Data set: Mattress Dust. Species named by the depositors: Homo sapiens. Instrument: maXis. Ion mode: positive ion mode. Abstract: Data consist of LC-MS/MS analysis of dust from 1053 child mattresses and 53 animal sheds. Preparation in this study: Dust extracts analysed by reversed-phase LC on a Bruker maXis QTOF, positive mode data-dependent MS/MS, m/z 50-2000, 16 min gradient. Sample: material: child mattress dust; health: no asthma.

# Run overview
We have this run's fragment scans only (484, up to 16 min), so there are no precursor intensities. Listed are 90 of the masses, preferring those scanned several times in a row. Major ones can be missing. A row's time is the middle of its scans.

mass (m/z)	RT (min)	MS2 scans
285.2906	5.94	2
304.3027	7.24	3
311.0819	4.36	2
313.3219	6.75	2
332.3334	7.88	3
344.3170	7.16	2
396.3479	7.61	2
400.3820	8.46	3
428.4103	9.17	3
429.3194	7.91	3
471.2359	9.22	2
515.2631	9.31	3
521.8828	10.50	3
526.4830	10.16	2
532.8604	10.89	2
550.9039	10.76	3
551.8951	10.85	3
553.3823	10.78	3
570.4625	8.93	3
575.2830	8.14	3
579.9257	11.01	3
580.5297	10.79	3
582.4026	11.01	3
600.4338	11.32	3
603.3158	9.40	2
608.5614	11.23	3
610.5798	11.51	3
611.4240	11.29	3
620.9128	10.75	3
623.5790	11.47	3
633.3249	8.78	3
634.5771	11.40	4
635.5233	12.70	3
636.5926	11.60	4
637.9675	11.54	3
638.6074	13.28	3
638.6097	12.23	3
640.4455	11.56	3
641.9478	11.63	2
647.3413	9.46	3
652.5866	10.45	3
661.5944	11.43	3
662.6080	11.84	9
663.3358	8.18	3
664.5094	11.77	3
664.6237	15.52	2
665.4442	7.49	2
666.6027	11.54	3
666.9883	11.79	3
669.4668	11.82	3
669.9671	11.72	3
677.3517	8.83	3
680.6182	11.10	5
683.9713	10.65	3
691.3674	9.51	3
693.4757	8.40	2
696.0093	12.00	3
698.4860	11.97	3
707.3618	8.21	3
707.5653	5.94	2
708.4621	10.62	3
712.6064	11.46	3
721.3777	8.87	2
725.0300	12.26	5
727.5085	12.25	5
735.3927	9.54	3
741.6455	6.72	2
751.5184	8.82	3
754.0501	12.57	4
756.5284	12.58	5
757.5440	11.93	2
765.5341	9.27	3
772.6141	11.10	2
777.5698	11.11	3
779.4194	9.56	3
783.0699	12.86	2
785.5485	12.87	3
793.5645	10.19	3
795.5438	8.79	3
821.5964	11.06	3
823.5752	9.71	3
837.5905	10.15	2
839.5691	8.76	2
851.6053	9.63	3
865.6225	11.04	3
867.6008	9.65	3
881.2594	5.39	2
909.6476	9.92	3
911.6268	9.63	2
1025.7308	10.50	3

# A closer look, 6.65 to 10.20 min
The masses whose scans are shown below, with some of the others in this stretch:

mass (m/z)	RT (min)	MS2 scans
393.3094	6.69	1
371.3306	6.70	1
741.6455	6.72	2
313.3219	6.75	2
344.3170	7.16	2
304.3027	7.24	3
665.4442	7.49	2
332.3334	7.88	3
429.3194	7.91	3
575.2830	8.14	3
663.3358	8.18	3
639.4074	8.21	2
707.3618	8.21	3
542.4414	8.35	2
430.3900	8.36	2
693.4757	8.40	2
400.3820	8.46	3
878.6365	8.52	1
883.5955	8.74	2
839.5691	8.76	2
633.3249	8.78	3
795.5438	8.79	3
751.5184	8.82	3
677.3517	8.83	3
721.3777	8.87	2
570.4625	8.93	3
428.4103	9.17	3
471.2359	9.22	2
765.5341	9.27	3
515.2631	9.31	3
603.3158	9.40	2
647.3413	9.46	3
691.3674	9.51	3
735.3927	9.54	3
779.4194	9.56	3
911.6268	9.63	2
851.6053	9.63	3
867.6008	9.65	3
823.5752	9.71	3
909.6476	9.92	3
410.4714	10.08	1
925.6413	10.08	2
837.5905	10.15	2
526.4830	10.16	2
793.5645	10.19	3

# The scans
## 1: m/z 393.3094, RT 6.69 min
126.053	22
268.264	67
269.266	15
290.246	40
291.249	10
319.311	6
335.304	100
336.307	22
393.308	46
[M+Na]+ of C21H42N2O3; probably Myristamidopropyl betaine, CCCCCCCCCCCCCC(=O)NCCC[N+](C)(C)CC(=O)[O-] or a near isomer. Confidence 0.72.
Fragment ions: 393.308 precursor; 268.264 C17H34NO+; 126.053 C4H9NNaO2+

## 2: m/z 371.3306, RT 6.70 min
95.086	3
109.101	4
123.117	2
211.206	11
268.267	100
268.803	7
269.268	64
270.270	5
Tentative composition C21H43N2O3+. Some main peaks are unassigned, so the spectrum may be mixed.

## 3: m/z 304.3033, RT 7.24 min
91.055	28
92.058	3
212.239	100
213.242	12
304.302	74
Tentative composition C21H38N+. Confidence 0.79.
Fragment ions: 304.302 precursor; 212.239 C14H30N+; 91.055 C7H7+

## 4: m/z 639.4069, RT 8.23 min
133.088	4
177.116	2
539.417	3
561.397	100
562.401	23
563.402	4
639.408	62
Tentative composition C33H60NaO10+. Another ion of the same compound would help confirm this.

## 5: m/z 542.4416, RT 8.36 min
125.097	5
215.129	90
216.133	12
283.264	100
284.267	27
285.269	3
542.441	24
Tentative composition C31H60NO6+. Confidence 0.67.
Structure candidates for C31H60NO6 [M]+, most likely first: CCCCCCCCCCCCCCCC(=O)OCC[N+](C)(C)CCOC(=O)CCCCCCCC(=O)O (in silico) (0.15); not listed (0.85)
Fragment ions: 542.441 precursor; 283.264 C18H35O2+; 215.129 C11H19O4+; 125.097 C8H13O+

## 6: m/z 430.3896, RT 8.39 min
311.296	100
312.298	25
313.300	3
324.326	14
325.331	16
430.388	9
Tentatively bis(2-hydroxyethyl)-methyl-(2-octadecanoyloxyethyl)azanium, CCCCCCCCCCCCCCCCCC(=O)OCC[N+](C)(CCO)CCO or a related isomer (C25H52NO4, [M]+). Confidence 0.60.
Fragment ions: 430.388 precursor; 324.326 C21H42NO+; 311.296 C20H39O2+

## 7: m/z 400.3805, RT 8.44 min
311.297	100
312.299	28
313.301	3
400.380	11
Tentatively 2-hydroxyethyl-dimethyl-(2-octadecanoyloxyethyl)azanium, CCCCCCCCCCCCCCCCCC(=O)OCC[N+](C)(C)CCO or a related isomer (C24H50NO3, [M]+). Confidence 0.59.
Fragment ions: 400.380 precursor; 311.297 C20H39O2+

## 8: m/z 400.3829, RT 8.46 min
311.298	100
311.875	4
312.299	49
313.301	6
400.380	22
Tentatively 2-hydroxyethyl-dimethyl-(2-octadecanoyloxyethyl)azanium, CCCCCCCCCCCCCCCCCC(=O)OCC[N+](C)(C)CCO or a related isomer (C24H50NO3, [M]+). Confidence 0.59.
Fragment ions: 400.380 precursor; 311.298 C20H39O2+

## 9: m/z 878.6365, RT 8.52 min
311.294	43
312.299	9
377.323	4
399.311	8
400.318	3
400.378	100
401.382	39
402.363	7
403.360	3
Tentative composition C43H92NO16+. This scan alone may not settle the call. Confidence 0.61.
Fragment ions: 400.378 C24H50NO3+; 399.311 C23H43O5+; 311.294 C20H39O2+

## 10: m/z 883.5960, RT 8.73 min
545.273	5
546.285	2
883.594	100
Tentative composition C43H88NaO16+. Another ion of the same compound would help confirm this.

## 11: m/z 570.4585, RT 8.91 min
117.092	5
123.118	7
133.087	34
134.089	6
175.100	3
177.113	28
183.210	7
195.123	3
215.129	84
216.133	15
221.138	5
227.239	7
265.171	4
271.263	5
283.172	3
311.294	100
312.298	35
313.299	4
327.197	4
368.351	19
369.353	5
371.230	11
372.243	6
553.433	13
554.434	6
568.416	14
C29H64NO9+; most likely C29H60O9 as [M+NH4]+. No structure assigned. This scan alone may not settle the call. Confidence 0.93.
Structure candidates for C29H60O9 [M+NH4]+, most likely first: CCCCCCCCCCCCCOCCOCCOCCOCCOCCOCCOCCOCCO (0.25); CC(C)CCCCCCCCCCOCCOCCOCCOCCOCCOCCOCCOCCO (0.09); not listed (0.66)
Fragment ions: 553.433 C29H61O9+; 371.230 C16H35O9+; 311.294 C20H39O2+; 271.263 C17H35O2+; 227.239 C15H31O+; 221.138 C10H21O5+; 215.129 C11H19O4+; 183.210 C13H27+; 177.113 C8H17O4+; 133.087 C6H13O3+; 123.118 C9H15+; 117.092 C6H13O2+

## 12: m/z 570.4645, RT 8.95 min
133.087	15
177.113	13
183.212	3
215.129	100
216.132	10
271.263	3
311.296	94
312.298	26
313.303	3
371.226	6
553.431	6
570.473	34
C29H64NO9+; most likely C29H60O9 as [M+NH4]+. No structure assigned. This scan alone may not settle the call. Confidence 0.90.
Structure candidates for C29H60O9 [M+NH4]+, most likely first: CCCCCCCCCCCCCOCCOCCOCCOCCOCCOCCOCCOCCO (0.23); CC(C)CCCCCCCCCCOCCOCCOCCOCCOCCOCCOCCOCCO (0.08); not listed (0.69)
Fragment ions: 553.431 C29H61O9+; 371.226 C16H35O9+; 311.296 C20H39O2+; 215.129 C11H19O4+; 177.113 C8H17O4+; 133.087 C6H13O3+

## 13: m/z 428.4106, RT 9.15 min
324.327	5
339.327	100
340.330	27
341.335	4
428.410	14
C26H54NO3+; most likely C26H54NO3 as [M]+. No structure assigned. Confidence 0.80.
Structure candidates for C26H54NO3 [M]+, most likely first: CCCCCCCCCCCCCCCCCCCC(=O)OCC[N+](C)(C)CCO (in silico) (0.17); not listed (0.83)
Fragment ions: 428.410 precursor; 339.327 C22H43O2+; 324.327 C21H42NO+

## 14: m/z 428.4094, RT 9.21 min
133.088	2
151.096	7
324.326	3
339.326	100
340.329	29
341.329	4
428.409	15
C26H54NO3+; most likely C26H54NO3 as [M]+. No structure assigned. Confidence 0.80.
Structure candidates for C26H54NO3 [M]+, most likely first: CCCCCCCCCCCCCCCCCCCC(=O)OCC[N+](C)(C)CCO (in silico) (0.17); not listed (0.83)
Fragment ions: 428.409 precursor; 339.326 C22H43O2+

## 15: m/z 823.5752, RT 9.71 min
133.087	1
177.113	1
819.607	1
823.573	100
C41H84NaO14+; most likely C41H84O14 as [M+Na]+. No structure assigned. Confidence 0.83. Class: Organooxygen compounds. Another ion of the same compound would help confirm this.
Fragment ions: 823.573 precursor; 177.113 C8H17O4+; 133.087 C6H13O3+

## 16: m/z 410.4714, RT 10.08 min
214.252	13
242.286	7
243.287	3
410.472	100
The ion is C28H60N+. Confidence 0.98. Class: Organonitrogen compounds.
Fragment ions: 410.472 precursor; 242.286 C16H36N+; 214.252 C14H32N+

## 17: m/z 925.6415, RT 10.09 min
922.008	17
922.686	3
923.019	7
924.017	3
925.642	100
Tentative composition C46H94NaO16+. Another ion of the same compound would help confirm this.

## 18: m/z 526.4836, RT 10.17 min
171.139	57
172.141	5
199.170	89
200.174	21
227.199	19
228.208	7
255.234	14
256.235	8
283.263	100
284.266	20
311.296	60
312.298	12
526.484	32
Tentative composition C32H64NO4+. Confidence 0.79.
Fragment ions: 526.484 precursor; 311.296 C20H39O2+; 283.263 C18H35O2+; 255.234 C16H31O2+; 227.199 C14H27O2+; 199.170 C12H23O2+; 171.139 C10H19O2+

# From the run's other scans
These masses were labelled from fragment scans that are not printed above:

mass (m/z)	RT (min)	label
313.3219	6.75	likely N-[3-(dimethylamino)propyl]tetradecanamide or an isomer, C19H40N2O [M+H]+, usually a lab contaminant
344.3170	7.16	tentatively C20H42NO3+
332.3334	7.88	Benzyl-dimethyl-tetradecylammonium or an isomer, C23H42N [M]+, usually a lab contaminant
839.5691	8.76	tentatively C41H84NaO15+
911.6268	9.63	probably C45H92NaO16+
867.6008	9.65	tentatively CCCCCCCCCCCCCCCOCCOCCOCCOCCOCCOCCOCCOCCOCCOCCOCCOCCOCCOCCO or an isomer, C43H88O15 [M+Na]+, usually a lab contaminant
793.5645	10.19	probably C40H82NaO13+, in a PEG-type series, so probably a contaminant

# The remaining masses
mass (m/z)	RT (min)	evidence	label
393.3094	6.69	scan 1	likely Myristamidopropyl betaine or an isomer, C21H42N2O3 [M+Na]+, usually a lab contaminant
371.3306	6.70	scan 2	tentatively C21H43N2O3+ (the spectrum may be mixed)
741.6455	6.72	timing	probably [2M+H]+ of the molecule that gives 393.3094 (likely Myristamidopropyl betaine or an isomer), usually a lab contaminant
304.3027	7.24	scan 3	tentatively C21H38N+
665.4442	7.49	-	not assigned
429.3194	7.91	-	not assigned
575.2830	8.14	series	probably an ethoxylated polymer, one of a series with steps of C2H4O
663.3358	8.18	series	probably an ethoxylated polymer, one of a series with steps of C2H4O
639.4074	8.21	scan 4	tentatively C33H60NaO10+
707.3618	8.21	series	probably an ethoxylated polymer, one of a series with steps of C2H4O
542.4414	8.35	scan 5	tentatively C31H60NO6+
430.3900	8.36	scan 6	tentatively bis(2-hydroxyethyl)-methyl-(2-octadecanoyloxyethyl)azanium or an isomer, C25H52NO4 [M]+, usually a lab contaminant
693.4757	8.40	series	probably an ethoxylated polymer, one of a series with steps of C2H4O
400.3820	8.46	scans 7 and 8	tentatively 2-hydroxyethyl-dimethyl-(2-octadecanoyloxyethyl)azanium or an isomer, C24H50NO3 [M]+, usually a lab contaminant
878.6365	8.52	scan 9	tentatively C43H92NO16+
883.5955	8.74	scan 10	tentatively C43H88NaO16+
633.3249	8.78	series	probably an ethoxylated polymer, one of a series with steps of C2H4O
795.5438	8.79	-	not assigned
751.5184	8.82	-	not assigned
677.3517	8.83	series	probably an ethoxylated polymer, one of a series with steps of C2H4O
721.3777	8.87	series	probably an ethoxylated polymer, one of a series with steps of C2H4O
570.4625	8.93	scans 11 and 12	probably C29H60O9 [M+NH4]+
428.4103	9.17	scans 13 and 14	probably C26H54NO3 [M]+
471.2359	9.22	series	probably an ethoxylated polymer, one of a series with steps of C2H4O
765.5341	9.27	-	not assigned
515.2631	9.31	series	probably an ethoxylated polymer, one of a series with steps of C2H4O
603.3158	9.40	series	probably an ethoxylated polymer, one of a series with steps of C2H4O
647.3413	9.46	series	probably an ethoxylated polymer, one of a series with steps of C2H4O
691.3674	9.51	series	probably an ethoxylated polymer, one of a series with steps of C2H4O
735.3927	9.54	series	probably an ethoxylated polymer, one of a series with steps of C2H4O
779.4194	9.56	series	probably an ethoxylated polymer, one of a series with steps of C2H4O
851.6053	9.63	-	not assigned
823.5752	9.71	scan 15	probably C41H84O14 [M+Na]+
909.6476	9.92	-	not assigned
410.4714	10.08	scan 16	C28H60N+
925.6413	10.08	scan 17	tentatively C46H94NaO16+, in a PEG-type series, so probably a contaminant
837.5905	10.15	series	probably an ethoxylated polymer, one of a series with steps of C2H4O
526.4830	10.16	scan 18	tentatively C32H64NO4+

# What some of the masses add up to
- At 6.69 min, 2 masses probably come from one molecule, likely Myristamidopropyl betaine or an isomer (C21H42N2O3), usually a lab contaminant: 393.3094 [M+Na]+ and 741.6455 [2M+H]+.